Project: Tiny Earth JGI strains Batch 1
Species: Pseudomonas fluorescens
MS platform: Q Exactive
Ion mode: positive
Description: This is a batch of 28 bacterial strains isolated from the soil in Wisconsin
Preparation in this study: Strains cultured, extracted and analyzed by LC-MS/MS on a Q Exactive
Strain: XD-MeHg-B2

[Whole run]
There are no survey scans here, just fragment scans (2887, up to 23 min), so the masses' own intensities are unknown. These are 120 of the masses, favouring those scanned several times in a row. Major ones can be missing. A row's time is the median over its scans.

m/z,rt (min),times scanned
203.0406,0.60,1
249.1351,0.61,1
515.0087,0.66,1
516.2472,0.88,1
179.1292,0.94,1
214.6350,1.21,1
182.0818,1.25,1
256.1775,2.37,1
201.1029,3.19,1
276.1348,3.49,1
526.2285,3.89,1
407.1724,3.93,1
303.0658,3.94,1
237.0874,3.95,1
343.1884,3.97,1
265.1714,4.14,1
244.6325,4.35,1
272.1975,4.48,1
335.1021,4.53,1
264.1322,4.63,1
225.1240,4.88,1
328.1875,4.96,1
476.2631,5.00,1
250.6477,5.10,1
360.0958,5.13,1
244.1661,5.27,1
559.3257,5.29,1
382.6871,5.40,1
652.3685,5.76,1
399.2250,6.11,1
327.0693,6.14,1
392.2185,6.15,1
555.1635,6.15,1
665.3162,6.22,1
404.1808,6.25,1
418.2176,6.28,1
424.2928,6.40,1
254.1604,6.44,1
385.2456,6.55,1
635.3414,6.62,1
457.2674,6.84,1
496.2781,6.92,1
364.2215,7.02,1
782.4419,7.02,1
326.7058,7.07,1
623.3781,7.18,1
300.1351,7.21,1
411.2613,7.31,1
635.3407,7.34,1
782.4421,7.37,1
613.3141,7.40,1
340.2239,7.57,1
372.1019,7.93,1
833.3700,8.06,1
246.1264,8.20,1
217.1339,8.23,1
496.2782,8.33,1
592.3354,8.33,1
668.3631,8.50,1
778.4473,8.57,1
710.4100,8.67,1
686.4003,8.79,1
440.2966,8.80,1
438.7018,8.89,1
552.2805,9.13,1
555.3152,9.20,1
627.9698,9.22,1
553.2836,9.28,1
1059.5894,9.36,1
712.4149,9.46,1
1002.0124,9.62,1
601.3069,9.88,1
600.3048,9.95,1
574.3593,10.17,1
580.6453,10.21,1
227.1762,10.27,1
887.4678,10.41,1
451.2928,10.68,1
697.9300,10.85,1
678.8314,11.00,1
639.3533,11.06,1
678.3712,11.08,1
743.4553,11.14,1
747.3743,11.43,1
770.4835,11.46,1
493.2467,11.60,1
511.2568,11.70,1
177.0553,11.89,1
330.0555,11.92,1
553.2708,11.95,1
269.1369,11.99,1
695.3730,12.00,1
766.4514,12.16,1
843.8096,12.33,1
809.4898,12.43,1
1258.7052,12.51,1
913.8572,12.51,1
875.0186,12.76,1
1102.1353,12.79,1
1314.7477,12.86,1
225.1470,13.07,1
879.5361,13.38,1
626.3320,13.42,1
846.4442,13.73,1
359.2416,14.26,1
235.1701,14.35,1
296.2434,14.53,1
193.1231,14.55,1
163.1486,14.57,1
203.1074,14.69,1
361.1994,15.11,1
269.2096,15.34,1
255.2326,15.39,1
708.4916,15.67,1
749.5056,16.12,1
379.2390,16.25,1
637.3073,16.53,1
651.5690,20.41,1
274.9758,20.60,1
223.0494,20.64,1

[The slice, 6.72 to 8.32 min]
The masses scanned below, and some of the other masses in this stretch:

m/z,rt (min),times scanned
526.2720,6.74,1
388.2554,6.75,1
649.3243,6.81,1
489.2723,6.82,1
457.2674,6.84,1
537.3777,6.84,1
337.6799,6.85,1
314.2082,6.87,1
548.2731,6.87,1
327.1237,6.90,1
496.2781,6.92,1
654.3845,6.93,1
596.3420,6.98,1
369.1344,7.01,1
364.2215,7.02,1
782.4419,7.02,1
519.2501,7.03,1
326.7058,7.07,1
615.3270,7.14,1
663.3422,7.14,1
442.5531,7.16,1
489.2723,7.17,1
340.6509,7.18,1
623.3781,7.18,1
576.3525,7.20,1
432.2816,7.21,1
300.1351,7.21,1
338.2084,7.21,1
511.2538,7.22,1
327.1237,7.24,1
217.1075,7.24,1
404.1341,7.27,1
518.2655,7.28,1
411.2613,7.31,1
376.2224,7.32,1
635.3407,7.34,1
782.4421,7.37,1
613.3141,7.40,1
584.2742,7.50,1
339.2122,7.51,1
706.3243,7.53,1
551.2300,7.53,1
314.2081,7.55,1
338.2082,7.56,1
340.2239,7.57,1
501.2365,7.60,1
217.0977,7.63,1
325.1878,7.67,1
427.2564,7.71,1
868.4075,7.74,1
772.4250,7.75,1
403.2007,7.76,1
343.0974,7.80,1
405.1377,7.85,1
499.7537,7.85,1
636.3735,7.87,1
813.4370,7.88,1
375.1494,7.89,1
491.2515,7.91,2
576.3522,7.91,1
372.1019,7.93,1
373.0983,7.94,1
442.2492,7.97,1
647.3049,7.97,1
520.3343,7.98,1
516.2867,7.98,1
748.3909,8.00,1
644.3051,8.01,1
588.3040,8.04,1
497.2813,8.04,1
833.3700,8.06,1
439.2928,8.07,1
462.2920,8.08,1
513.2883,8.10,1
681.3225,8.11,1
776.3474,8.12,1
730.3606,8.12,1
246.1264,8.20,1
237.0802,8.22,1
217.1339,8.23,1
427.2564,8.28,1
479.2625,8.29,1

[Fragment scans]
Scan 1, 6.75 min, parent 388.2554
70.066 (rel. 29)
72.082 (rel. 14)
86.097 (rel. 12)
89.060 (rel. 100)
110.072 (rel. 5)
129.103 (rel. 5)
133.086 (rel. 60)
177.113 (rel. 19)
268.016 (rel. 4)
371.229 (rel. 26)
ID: Composition C16H38NO9+; not identified further. Class: Organooxygen compounds.
Peak assignments:
  371.229 C16H35O9+ (NH3 lost)
  177.113 C8H17O4+
  133.086 C6H13O3+
  89.060 C4H9O2+

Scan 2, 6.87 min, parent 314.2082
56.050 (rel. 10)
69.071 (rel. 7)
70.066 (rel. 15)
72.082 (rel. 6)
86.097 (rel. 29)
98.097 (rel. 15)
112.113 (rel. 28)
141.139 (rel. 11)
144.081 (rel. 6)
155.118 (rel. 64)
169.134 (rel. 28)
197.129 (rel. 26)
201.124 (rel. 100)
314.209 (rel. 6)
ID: Composition C15H28N3O4+; not identified further.
Peak assignments:
  314.209 C15H28N3O4+ (precursor)
  201.124 C9H17N2O3+
  197.129 C10H17N2O2+
  169.134 C9H17N2O+
  155.118 C8H15N2O+
  144.081 C10H10N+
  141.139 C8H17N2+
  112.113 C7H14N+
  98.097 C6H12N+
  86.097 C5H12N+
  72.082 C4H10N+
  70.066 C4H8N+
  69.071 C5H9+
  56.050 C3H6N+

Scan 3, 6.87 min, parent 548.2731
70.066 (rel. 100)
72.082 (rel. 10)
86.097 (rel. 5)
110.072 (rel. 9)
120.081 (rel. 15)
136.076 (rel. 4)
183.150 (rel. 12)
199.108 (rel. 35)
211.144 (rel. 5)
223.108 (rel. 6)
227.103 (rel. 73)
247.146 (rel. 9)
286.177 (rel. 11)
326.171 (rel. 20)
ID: Ion C26H38N5O8+, likely [M+H]+ of C26H37N5O8; structure open. Class: Polypeptides.
Peak assignments:
  326.171 C15H24N3O5+
  286.177 C13H24N3O4+
  247.146 C14H19N2O2+
  227.103 C10H15N2O4+
  223.108 C11H15N2O3+
  211.144 C11H19N2O2+
  199.108 C9H15N2O3+
  183.150 C10H19N2O+
  136.076 C8H10NO+
  120.081 C8H10N+
  110.072 C5H8N3+
  86.097 C5H12N+
  72.082 C4H10N+
  70.066 C4H8N+
Chance of each structure for C26H37N5O8 [M+H]+:
  0.15 CC(C)C(NC(=O)C(CCC(=O)O)NC(=O)C1CCCN1)C(=O)NC(Cc1ccccc1)C(=O)NCC(=O)O (in silico)
  0.85 none of these

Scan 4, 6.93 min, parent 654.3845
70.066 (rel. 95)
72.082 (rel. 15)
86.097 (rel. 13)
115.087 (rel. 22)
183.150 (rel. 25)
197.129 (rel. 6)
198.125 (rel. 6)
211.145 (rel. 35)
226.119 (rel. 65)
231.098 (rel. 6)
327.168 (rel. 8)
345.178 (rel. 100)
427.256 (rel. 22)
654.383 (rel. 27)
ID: Ion C30H52N7O9+, likely [M+H]+ of C30H51N7O9; structure open.
Peak assignments:
  654.383 C30H52N7O9+ (precursor)
  427.256 C20H35N4O6+
  345.178 C14H25N4O6+
  327.168 C14H23N4O5+
  231.098 C9H15N2O5+
  226.119 C10H16N3O3+
  211.145 C11H19N2O2+
  198.125 C9H16N3O2+
  197.129 C10H17N2O2+
  183.150 C10H19N2O+
  115.087 C5H11N2O+
  86.097 C5H12N+
  72.082 C4H10N+
  70.066 C4H8N+

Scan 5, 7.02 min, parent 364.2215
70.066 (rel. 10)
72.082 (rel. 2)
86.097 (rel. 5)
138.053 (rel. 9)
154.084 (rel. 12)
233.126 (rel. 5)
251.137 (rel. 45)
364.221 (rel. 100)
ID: Ion C17H31N3NaO4+, likely [M+Na]+ of C17H31N3O4; structure open. Class: Carboxylic acids and derivatives.
Peak assignments:
  364.221 C17H31N3NaO4+ (precursor)
  251.137 C11H20N2NaO3+
  233.126 C11H18N2NaO2+
  154.084 C6H13NNaO2+
  138.053 C5H9NNaO2+
  86.097 C5H12N+
  72.082 C4H10N+
  70.066 C4H8N+
Chance of each structure for C17H31N3O4 [M+Na]+:
  0.13 diprotin A, CCC(C)C(N)C(=O)N1CCCC1C(=O)NC(C(=O)O)C(C)CC
  0.87 none of these

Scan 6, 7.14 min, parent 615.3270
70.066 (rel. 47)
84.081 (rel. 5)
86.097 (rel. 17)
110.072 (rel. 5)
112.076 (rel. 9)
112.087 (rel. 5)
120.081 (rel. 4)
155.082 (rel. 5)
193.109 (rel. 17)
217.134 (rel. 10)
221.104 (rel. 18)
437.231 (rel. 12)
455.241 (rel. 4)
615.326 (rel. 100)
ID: Ion C29H43N8O7+, likely [M+H]+ of C29H42N8O7; structure open. Class: Polypeptides.
Peak assignments:
  615.326 C29H43N8O7+ (precursor)
  455.241 C23H31N6O4+
  221.104 C10H13N4O2+
  217.134 C13H17N2O+
  193.109 C9H13N4O+
  155.082 C7H11N2O2+
  120.081 C8H10N+
  112.087 C5H10N3+
  112.076 C6H10NO+
  110.072 C5H8N3+
  86.097 C5H12N+
  84.081 C5H10N+
  70.066 C4H8N+

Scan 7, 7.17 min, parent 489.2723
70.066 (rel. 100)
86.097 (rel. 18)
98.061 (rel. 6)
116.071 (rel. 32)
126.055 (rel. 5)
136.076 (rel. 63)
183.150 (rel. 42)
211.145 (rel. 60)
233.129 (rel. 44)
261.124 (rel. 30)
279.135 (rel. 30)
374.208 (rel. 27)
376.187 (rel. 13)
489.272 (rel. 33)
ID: Tentatively CC(C)CC(N)C(=O)N1CCCC1C(=O)NC(Cc1ccc(O)cc1)C(=O)N1CCCC1C(=O)O or a related isomer (C25H36N4O6, [M+H]+). Class: Polypeptides.
Peak assignments:
  489.272 C25H37N4O6+ (precursor)
  376.187 C19H26N3O5+
  374.208 C20H28N3O4+
  279.135 C14H19N2O4+
  261.124 C14H17N2O3+
  233.129 C13H17N2O2+
  211.145 C11H19N2O2+
  183.150 C10H19N2O+
  136.076 C8H10NO+
  126.055 C6H8NO2+
  116.071 C5H10NO2+
  98.061 C5H8NO+
  86.097 C5H12N+
  70.066 C4H8N+

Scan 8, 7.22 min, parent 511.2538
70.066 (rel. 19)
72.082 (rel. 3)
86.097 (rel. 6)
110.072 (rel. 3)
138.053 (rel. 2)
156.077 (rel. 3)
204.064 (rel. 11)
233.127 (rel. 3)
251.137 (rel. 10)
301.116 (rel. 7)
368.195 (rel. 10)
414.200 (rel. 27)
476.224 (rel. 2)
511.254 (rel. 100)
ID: Appears at about the same time as scan 7, and together they fit one molecule, C25H36N4O6, as [M+H]+ there and [M+Na]+ here. The ion is then C25H36N4NaO6+.
Peak assignments:
  511.254 C25H36N4NaO6+ (precursor)
  414.200 C20H29N3NaO5+ (C5H7NO lost)
  368.195 C18H28N2O6+•
  301.116 C14H18N2NaO4+
  251.137 C11H20N2NaO3+
  233.127 C11H18N2NaO2+
  204.064 C9H11NNaO3+
  156.077 C6H10N3O2+
  138.053 C5H9NNaO2+
  110.072 C5H8N3+
  86.097 C5H12N+
  72.082 C4H10N+
  70.066 C4H8N+
Chance of each structure for C25H36N4O6 [M+Na]+:
  0.11 CC(C)CC(N)C(=O)N1CCCC1C(=O)NC(Cc1ccc(O)cc1)C(=O)N1CCCC1C(=O)O
  0.08 CCC(C)C(N)C(=O)N1CCCC1C(=O)NC(Cc1ccc(O)cc1)C(=O)N1CCCC1C(=O)O (in silico)
  0.81 none of these

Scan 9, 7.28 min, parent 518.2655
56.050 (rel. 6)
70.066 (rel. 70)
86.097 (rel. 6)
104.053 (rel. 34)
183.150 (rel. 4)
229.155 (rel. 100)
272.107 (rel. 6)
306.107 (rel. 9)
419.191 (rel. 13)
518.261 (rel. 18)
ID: Ion C22H40N5O7S+, likely [M+H]+ of C22H39N5O7S; structure open.
Peak assignments:
  518.261 C22H40N5O7S+ (precursor)
  229.155 C11H21N2O3+
  183.150 C10H19N2O+
  104.053 C4H10NS+
  86.097 C5H12N+
  70.066 C4H8N+
  56.050 C3H6N+

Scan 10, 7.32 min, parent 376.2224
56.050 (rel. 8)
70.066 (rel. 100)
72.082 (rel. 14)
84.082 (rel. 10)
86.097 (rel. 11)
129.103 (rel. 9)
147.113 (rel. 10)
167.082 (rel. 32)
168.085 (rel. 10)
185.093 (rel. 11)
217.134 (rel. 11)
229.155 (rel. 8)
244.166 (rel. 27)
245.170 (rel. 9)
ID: Low-mass fragments fit 167.082 C8H11N2O2+, 147.113 C6H15N2O2+, 129.103 C6H13N2O+, 86.097 C5H12N+, 84.082 C5H10N+. Formula: undetermined. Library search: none.

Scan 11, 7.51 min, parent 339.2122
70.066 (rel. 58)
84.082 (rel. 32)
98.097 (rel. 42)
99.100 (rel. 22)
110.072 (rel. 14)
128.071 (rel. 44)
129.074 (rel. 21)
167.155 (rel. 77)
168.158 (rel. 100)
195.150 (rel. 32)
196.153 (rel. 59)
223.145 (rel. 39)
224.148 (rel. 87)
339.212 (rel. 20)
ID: Ion C17H28N3O4+, likely [M+H]+ of C17H27N3O4; structure open. The selected precursor is its M+1 isotope peak.

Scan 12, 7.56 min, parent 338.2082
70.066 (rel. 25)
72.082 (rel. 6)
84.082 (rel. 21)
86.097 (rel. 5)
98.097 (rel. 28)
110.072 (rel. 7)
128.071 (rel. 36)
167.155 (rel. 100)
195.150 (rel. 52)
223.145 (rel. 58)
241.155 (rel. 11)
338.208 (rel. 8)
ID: Ion C17H28N3O4+, likely [M+H]+ of C17H27N3O4; structure open.
Peak assignments:
  338.208 C17H28N3O4+ (precursor)
  241.155 C12H21N2O3+ (C5H7NO lost)
  223.145 C12H19N2O2+
  195.150 C11H19N2O+
  167.155 C10H19N2+
  128.071 C6H10NO2+
  110.072 C5H8N3+
  98.097 C6H12N+
  86.097 C5H12N+
  84.082 C5H10N+
  72.082 C4H10N+
  70.066 C4H8N+

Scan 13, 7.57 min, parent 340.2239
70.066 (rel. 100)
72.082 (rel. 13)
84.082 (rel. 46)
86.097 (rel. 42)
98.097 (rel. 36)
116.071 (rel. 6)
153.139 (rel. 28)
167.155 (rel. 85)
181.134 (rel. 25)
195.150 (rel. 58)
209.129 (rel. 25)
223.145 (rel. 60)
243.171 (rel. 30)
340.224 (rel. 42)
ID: Ion C17H30N3O4+, likely [M+H]+ of C17H29N3O4; structure open.
Peak assignments:
  340.224 C17H30N3O4+ (precursor)
  243.171 C12H23N2O3+ (C5H7NO lost)
  223.145 C12H19N2O2+
  209.129 C11H17N2O2+
  195.150 C11H19N2O+
  181.134 C10H17N2O+
  167.155 C10H19N2+
  153.139 C9H17N2+
  116.071 C5H10NO2+
  98.097 C6H12N+
  86.097 C5H12N+
  84.082 C5H10N+
  72.082 C4H10N+
  70.066 C4H8N+

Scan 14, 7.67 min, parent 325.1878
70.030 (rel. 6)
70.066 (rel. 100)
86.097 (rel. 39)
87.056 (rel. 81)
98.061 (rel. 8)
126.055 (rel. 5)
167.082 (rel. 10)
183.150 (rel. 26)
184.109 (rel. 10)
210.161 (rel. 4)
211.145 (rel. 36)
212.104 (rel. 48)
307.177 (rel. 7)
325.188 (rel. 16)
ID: Ion C15H25N4O4+, likely [M+H]+ of C15H24N4O4; structure open. Class: Carboxylic acids and derivatives.
Peak assignments:
  325.188 C15H25N4O4+ (precursor)
  307.177 C15H23N4O3+ (H2O lost)
  212.104 C9H14N3O3+
  211.145 C11H19N2O2+
  210.161 C11H20N3O+
  184.109 C8H14N3O2+
  183.150 C10H19N2O+
  167.082 C8H11N2O2+
  126.055 C6H8NO2+
  98.061 C5H8NO+
  87.056 C3H7N2O+
  86.097 C5H12N+
  70.066 C4H8N+
  70.030 C3H4NO+

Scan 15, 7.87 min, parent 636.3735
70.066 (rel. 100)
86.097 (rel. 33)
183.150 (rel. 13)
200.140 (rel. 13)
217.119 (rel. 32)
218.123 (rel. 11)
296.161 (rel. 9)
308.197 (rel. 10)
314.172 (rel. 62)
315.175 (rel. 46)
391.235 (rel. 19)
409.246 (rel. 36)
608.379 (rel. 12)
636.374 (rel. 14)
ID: Ion C30H50N7O8+, likely [M+H]+ of C30H49N7O8; structure open.
Peak assignments:
  636.374 C30H50N7O8+ (precursor)
  608.379 C29H50N7O7+ (CO lost)
  409.246 C20H33N4O5+
  391.235 C20H31N4O4+
  315.175 C23H23O+
  314.172 C14H24N3O5+
  308.197 C16H26N3O3+
  296.161 C14H22N3O4+
  217.119 C9H17N2O4+
  200.140 C9H18N3O2+
  183.150 C10H19N2O+
  86.097 C5H12N+
  70.066 C4H8N+

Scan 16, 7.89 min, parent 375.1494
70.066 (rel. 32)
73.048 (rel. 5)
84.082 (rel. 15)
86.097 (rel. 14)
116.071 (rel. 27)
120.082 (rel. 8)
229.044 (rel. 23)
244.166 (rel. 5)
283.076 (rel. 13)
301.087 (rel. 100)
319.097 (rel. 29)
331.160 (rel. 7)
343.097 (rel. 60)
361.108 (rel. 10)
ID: Low-mass fragments fit 120.082 C8H10N+, 116.071 C5H10NO2+, 86.097 C5H12N+, 84.082 C5H10N+. Often a marker: 84.082 (lysine or pipecolate immonium); isomers are possible. Formula: undetermined. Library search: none.

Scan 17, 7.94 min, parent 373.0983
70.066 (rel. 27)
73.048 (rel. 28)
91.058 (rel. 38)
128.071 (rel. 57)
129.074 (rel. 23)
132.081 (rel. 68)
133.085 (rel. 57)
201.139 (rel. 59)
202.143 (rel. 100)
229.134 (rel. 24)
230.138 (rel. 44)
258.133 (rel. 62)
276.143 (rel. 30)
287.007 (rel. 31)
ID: Low-mass fragments fit 132.081 C9H10N+, 128.071 C6H10NO2+. Formula: undetermined. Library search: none.

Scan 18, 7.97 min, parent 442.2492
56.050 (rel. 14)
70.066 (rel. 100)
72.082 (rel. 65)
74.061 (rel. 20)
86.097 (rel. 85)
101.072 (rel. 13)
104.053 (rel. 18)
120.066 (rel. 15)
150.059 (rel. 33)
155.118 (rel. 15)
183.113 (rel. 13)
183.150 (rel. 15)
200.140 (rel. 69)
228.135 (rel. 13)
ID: Low-mass fragments fit 155.118 C8H15N2O+, 120.066 C4H10NO3+, 101.072 C4H9N2O+, 86.097 C5H12N+. Often a marker: 86.097 (leucine or isoleucine immonium); isomers are possible. Formula: undetermined. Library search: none.

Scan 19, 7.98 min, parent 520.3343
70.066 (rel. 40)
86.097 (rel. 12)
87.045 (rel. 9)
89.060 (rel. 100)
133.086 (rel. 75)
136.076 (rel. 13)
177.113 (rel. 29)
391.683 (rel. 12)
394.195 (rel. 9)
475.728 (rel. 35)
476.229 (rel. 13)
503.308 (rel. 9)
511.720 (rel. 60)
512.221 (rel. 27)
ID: Composition C22H50NO12+; not identified further. Class: Organooxygen compounds.
Peak assignments:
  503.308 C22H47O12+ (NH3 lost)
  177.113 C8H17O4+
  133.086 C6H13O3+
  89.060 C4H9O2+
  87.045 C4H7O2+

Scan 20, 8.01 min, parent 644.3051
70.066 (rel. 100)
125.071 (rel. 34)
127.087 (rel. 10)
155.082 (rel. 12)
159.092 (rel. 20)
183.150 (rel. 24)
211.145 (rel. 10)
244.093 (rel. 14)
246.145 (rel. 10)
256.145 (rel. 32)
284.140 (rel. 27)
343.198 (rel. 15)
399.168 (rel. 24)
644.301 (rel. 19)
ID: Ion C30H42N7O9+, likely [M+H]+ of C30H41N7O9; structure open. Class: Polypeptides.
Peak assignments:
  644.301 C30H42N7O9+ (precursor)
  399.168 C20H23N4O5+
  343.198 C14H31O9+
  284.140 C16H18N3O2+
  256.145 C15H18N3O+
  246.145 C10H20N3O4+
  244.093 C9H14N3O5+
  211.145 C11H19N2O2+
  183.150 C10H19N2O+
  159.092 C10H11N2+
  155.082 C7H11N2O2+
  127.087 C6H11N2O+
  125.071 C6H9N2O+
  70.066 C4H8N+

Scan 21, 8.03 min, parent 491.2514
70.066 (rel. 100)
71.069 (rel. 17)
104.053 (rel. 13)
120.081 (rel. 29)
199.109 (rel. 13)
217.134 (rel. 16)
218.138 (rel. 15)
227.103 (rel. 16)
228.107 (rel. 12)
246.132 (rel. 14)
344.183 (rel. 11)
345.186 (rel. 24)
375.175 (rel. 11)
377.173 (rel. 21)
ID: Ion C24H35N4O7+, likely [M+H]+ of C24H34N4O7; structure open.
Peak assignments:
  377.173 C19H25N2O6+
  345.186 C22H23N3O+•
  344.183 C15H26N3O6+
  227.103 C10H15N2O4+
  217.134 C13H17N2O+
  199.109 C9H15N2O3+
  120.081 C8H10N+
  70.066 C4H8N+
Chance of each structure for C24H34N4O7 [M+H]+:
  0.19 CC(C)C(NC(=O)C(CCC(=O)O)NC(=O)C1CCCN1C(=O)C(N)Cc1ccccc1)C(=O)O (in silico)
  0.81 none of these

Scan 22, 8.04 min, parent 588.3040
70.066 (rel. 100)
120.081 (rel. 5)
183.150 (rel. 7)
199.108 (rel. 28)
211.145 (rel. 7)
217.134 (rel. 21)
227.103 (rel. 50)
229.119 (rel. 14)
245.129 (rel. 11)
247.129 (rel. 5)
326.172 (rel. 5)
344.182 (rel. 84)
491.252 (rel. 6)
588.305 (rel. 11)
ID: Ion C29H42N5O8+, likely [M+H]+ of C29H41N5O8; structure open. Class: Polypeptides.
Peak assignments:
  588.305 C29H42N5O8+ (precursor)
  491.252 C24H35N4O7+ (C5H7NO lost)
  344.182 C15H26N3O6+
  326.172 C15H24N3O5+
  247.129 C10H19N2O5+
  245.129 C14H17N2O2+
  229.119 C10H17N2O4+
  227.103 C10H15N2O4+
  217.134 C13H17N2O+
  211.145 C11H19N2O2+
  199.108 C9H15N2O3+
  183.150 C10H19N2O+
  120.081 C8H10N+
  70.066 C4H8N+
Chance of each structure for C29H41N5O8 [M+H]+:
  0.17 CC(C)C(NC(=O)C(CCC(=O)O)NC(=O)C1CCCN1C(=O)C(Cc1ccccc1)NC(=O)C1CCCN1)C(=O)O (in silico)
  0.05 CC(C)C(NC(=O)C(CCC(=O)O)NC(=O)C1CCCN1C(=O)C1CCCN1C(=O)C(N)Cc1ccccc1)C(=O)O (in silico)
  0.78 none of these

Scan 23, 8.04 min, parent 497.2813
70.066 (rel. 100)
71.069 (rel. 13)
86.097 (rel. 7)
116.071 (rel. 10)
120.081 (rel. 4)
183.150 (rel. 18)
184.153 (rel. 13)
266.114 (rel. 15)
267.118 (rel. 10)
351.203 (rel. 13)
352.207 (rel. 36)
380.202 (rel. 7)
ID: Best ion formula, uncertain: C23H38N5O7+. The selected precursor is its M+1 isotope peak.

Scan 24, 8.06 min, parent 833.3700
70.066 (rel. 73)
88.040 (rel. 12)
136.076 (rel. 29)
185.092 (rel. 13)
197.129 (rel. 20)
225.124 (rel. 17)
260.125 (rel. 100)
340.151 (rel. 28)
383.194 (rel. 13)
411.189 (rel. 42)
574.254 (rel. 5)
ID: Ion C37H53N8O14+, likely [M+H]+ of C37H52N8O14; structure open.
Peak assignments:
  383.194 C17H27N4O6+
  340.151 C15H22N3O6+
  260.125 C10H18N3O5+
  225.124 C11H17N2O3+
  197.129 C10H17N2O2+
  185.092 C8H13N2O3+
  136.076 C8H10NO+
  88.040 C3H6NO2+
  70.066 C4H8N+
Chance of each structure for C37H52N8O14 [M+H]+:
  0.09 CC(C)CC(NC(=O)C1CCC(=O)N1)C(=O)NC(CC(=O)O)C(=O)NC(C)C(=O)NC(Cc1ccc(O)cc1)C(=O)N1CCCC1C(=O)NC(CO)C(=O)NCC(=O)O (in silico)
  0.03 CCC(C)C(NC(=O)C1CCC(=O)N1)C(=O)NC(CC(=O)O)C(=O)NC(C)C(=O)NC(Cc1ccc(O)cc1)C(=O)N1CCCC1C(=O)NC(CO)C(=O)NCC(=O)O (in silico)
  0.88 none of these

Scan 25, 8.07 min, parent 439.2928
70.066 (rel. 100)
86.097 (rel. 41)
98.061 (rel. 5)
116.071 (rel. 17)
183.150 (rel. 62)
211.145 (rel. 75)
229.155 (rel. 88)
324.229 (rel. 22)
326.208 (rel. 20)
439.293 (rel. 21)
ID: Ion C22H39N4O5+, likely [M+H]+ of C22H38N4O5; structure open. Class: Polypeptides.
Peak assignments:
  439.293 C22H39N4O5+ (precursor)
  326.208 C16H28N3O4+
  324.229 C17H30N3O3+
  229.155 C11H21N2O3+
  211.145 C11H19N2O2+
  183.150 C10H19N2O+
  116.071 C5H10NO2+
  98.061 C5H8NO+
  86.097 C5H12N+
  70.066 C4H8N+
Chance of each structure for C22H38N4O5 [M+H]+:
  0.04 CC(C)CC(N)C(=O)N1CCCC1C(=O)N1CCCC1C(=O)NC(CC(C)C)C(=O)O
  0.04 CCC(C)C(NC(=O)C1CCCN1C(=O)C1CCCN1C(=O)C(N)CC(C)C)C(=O)O (in silico)
  0.03 CCC(C)C(N)C(=O)N1CCCC1C(=O)N1CCCC1C(=O)NC(C(=O)O)C(C)CC (in silico)
  0.03 CCC(C)C(N)C(=O)N1CCCC1C(=O)N1CCCC1C(=O)NC(CC(C)C)C(=O)O (in silico)
  0.86 none of these

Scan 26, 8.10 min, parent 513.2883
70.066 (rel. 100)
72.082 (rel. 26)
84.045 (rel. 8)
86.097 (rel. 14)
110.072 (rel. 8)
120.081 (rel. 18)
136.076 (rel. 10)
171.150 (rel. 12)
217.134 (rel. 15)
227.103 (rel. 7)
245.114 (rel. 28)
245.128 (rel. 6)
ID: Low-mass fragments fit 171.150 C9H19N2O+, 136.076 C8H10NO+, 120.081 C8H10N+, 110.072 C5H8N3+, 86.097 C5H12N+. Often a marker: 120.081 (phenylalanine immonium); isomers are possible. Formula: undetermined. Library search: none.

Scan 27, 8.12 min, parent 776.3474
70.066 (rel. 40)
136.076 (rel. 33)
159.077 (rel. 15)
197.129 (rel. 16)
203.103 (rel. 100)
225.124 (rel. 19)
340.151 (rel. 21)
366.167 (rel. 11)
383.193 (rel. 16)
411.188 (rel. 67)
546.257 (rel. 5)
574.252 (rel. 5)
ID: Ion C35H50N7O13+, likely [M+H]+ of C35H49N7O13; structure open. Class: Polypeptides.
Peak assignments:
  366.167 C17H24N3O6+
  340.151 C15H22N3O6+
  225.124 C11H17N2O3+
  203.103 C8H15N2O4+
  197.129 C10H17N2O2+
  159.077 C6H11N2O3+
  136.076 C8H10NO+
  70.066 C4H8N+
Chance of each structure for C35H49N7O13 [M+H]+:
  0.10 CC(C)CC(NC(=O)C1CCC(=O)N1)C(=O)NC(CC(=O)O)C(=O)NC(C)C(=O)NC(Cc1ccc(O)cc1)C(=O)N1CCCC1C(=O)NC(CO)C(=O)O (in silico)
  0.90 none of these

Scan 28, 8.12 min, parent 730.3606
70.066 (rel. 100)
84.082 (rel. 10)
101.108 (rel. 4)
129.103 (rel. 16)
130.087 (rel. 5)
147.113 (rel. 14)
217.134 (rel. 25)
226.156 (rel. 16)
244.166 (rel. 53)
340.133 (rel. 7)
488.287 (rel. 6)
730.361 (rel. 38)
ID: Ion C35H52N7O8S+, likely [M+H]+ of C35H51N7O8S; structure open. Class: Carboxylic acids and derivatives.
Peak assignments:
  730.361 C35H52N7O8S+ (precursor)
  244.166 C11H22N3O3+
  226.156 C11H20N3O2+
  217.134 C13H17N2O+
  147.113 C6H15N2O2+
  130.087 C6H12NO2+
  129.103 C6H13N2O+
  101.108 C5H13N2+
  84.082 C5H10N+
  70.066 C4H8N+

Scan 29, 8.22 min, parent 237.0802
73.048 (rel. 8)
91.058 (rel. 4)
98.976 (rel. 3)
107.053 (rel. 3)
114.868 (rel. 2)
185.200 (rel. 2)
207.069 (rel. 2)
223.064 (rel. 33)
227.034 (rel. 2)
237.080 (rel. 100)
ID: Reads as inorganic or metal-containing ion.

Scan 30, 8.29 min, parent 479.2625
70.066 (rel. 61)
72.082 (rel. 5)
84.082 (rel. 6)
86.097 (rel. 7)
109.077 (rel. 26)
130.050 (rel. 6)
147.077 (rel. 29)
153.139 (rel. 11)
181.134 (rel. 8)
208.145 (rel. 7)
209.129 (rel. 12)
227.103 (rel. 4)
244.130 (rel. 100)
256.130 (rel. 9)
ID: Low-mass fragments fit 153.139 C9H17N2+, 147.077 C5H11N2O3+, 130.050 C5H8NO3+, 109.077 C6H9N2+, 86.097 C5H12N+, 84.082 C5H10N+. Formula: undetermined. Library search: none.

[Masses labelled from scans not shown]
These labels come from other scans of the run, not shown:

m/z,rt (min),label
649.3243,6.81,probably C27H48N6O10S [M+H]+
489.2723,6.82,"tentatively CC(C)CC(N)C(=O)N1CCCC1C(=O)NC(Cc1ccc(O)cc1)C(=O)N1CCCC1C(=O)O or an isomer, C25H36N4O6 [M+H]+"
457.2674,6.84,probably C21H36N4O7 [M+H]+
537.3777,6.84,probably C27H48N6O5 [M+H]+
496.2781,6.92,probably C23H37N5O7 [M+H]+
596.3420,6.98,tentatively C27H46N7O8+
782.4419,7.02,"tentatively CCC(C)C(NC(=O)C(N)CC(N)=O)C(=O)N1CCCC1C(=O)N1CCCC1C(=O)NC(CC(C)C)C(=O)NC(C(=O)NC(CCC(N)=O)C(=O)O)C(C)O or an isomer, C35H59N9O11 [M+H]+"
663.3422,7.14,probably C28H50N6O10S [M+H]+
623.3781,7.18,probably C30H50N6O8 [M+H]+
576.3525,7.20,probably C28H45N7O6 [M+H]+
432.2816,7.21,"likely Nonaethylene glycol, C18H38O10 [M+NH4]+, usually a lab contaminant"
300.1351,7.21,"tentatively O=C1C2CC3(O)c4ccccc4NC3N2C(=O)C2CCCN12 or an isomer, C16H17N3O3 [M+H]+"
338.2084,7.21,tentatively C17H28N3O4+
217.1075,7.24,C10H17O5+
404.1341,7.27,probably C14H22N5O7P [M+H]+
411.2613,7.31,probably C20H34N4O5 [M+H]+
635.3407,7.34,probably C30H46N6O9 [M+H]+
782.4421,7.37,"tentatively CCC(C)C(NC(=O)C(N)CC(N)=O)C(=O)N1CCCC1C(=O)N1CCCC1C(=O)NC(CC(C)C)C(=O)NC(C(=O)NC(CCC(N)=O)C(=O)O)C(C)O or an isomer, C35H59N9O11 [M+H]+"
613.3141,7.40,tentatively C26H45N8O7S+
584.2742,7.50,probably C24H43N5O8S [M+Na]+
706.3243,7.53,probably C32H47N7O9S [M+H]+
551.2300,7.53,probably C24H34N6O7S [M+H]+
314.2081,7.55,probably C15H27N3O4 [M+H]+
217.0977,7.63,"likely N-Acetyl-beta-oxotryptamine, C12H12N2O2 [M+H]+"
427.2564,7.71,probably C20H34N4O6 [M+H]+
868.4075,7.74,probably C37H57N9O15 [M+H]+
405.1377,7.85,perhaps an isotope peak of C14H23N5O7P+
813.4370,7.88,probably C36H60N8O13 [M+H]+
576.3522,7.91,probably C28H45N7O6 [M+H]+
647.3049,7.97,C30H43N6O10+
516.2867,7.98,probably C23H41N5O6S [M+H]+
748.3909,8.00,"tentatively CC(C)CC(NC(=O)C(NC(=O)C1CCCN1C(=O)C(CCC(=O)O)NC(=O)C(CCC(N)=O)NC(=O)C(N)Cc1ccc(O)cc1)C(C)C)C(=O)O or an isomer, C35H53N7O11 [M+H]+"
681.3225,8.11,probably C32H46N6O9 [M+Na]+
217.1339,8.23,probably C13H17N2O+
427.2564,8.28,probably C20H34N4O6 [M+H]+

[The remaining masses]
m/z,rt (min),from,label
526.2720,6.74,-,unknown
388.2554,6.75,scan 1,C16H38NO9+
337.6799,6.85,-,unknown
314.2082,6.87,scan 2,C15H28N3O4+
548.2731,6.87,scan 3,probably C26H37N5O8 [M+H]+
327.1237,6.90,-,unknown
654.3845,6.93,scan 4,probably C30H51N7O9 [M+H]+
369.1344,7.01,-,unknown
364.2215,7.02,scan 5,probably C17H31N3O4 [M+Na]+
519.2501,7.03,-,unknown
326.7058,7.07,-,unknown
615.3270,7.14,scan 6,probably C29H42N8O7 [M+H]+
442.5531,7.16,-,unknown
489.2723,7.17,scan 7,"tentatively CC(C)CC(N)C(=O)N1CCCC1C(=O)NC(Cc1ccc(O)cc1)C(=O)N1CCCC1C(=O)O or an isomer, C25H36N4O6 [M+H]+"
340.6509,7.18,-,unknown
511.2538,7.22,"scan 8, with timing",probably [M+Na]+ of the molecule that gives 489.2723 (C25H36N4O6)
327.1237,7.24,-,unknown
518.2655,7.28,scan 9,probably C22H39N5O7S [M+H]+
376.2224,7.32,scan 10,unknown
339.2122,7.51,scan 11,perhaps an isotope peak of C17H28N3O4+
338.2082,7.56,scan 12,probably C17H27N3O4 [M+H]+
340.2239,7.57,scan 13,probably C17H29N3O4 [M+H]+
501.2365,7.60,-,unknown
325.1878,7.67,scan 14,probably C15H24N4O4 [M+H]+
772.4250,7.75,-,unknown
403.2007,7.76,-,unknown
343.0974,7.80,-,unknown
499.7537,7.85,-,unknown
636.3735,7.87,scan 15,probably C30H49N7O8 [M+H]+
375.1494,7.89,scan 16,unknown
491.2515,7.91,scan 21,probably C24H34N4O7 [M+H]+
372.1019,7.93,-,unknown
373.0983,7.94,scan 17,unknown
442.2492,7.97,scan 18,unknown
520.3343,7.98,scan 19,C22H50NO12+
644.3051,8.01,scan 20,probably C30H41N7O9 [M+H]+
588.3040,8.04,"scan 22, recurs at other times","probably C29H41N5O8 [M+H]+ (perhaps background, or a peak's tail)"
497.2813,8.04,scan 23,perhaps an isotope peak of C23H38N5O7+
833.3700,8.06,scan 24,probably C37H52N8O14 [M+H]+
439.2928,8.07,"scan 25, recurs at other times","probably C22H38N4O5 [M+H]+ (perhaps background, or a peak's tail)"
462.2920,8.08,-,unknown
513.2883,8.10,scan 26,unknown
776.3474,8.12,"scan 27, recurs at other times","probably C35H49N7O13 [M+H]+ (perhaps background, or a peak's tail)"
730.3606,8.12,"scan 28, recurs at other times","probably C35H51N7O8S [M+H]+ (perhaps background, or a peak's tail)"
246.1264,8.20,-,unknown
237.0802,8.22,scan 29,probably an inorganic or metal-containing ion
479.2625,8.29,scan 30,unknown

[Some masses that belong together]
- At 7.17 min, 2 masses probably come from one molecule, tentatively CC(C)CC(N)C(=O)N1CCCC1C(=O)NC(Cc1ccc(O)cc1)C(=O)N1CCCC1C(=O)O or an isomer (C25H36N4O6): 489.2723 [M+H]+ and 511.2538 [M+Na]+.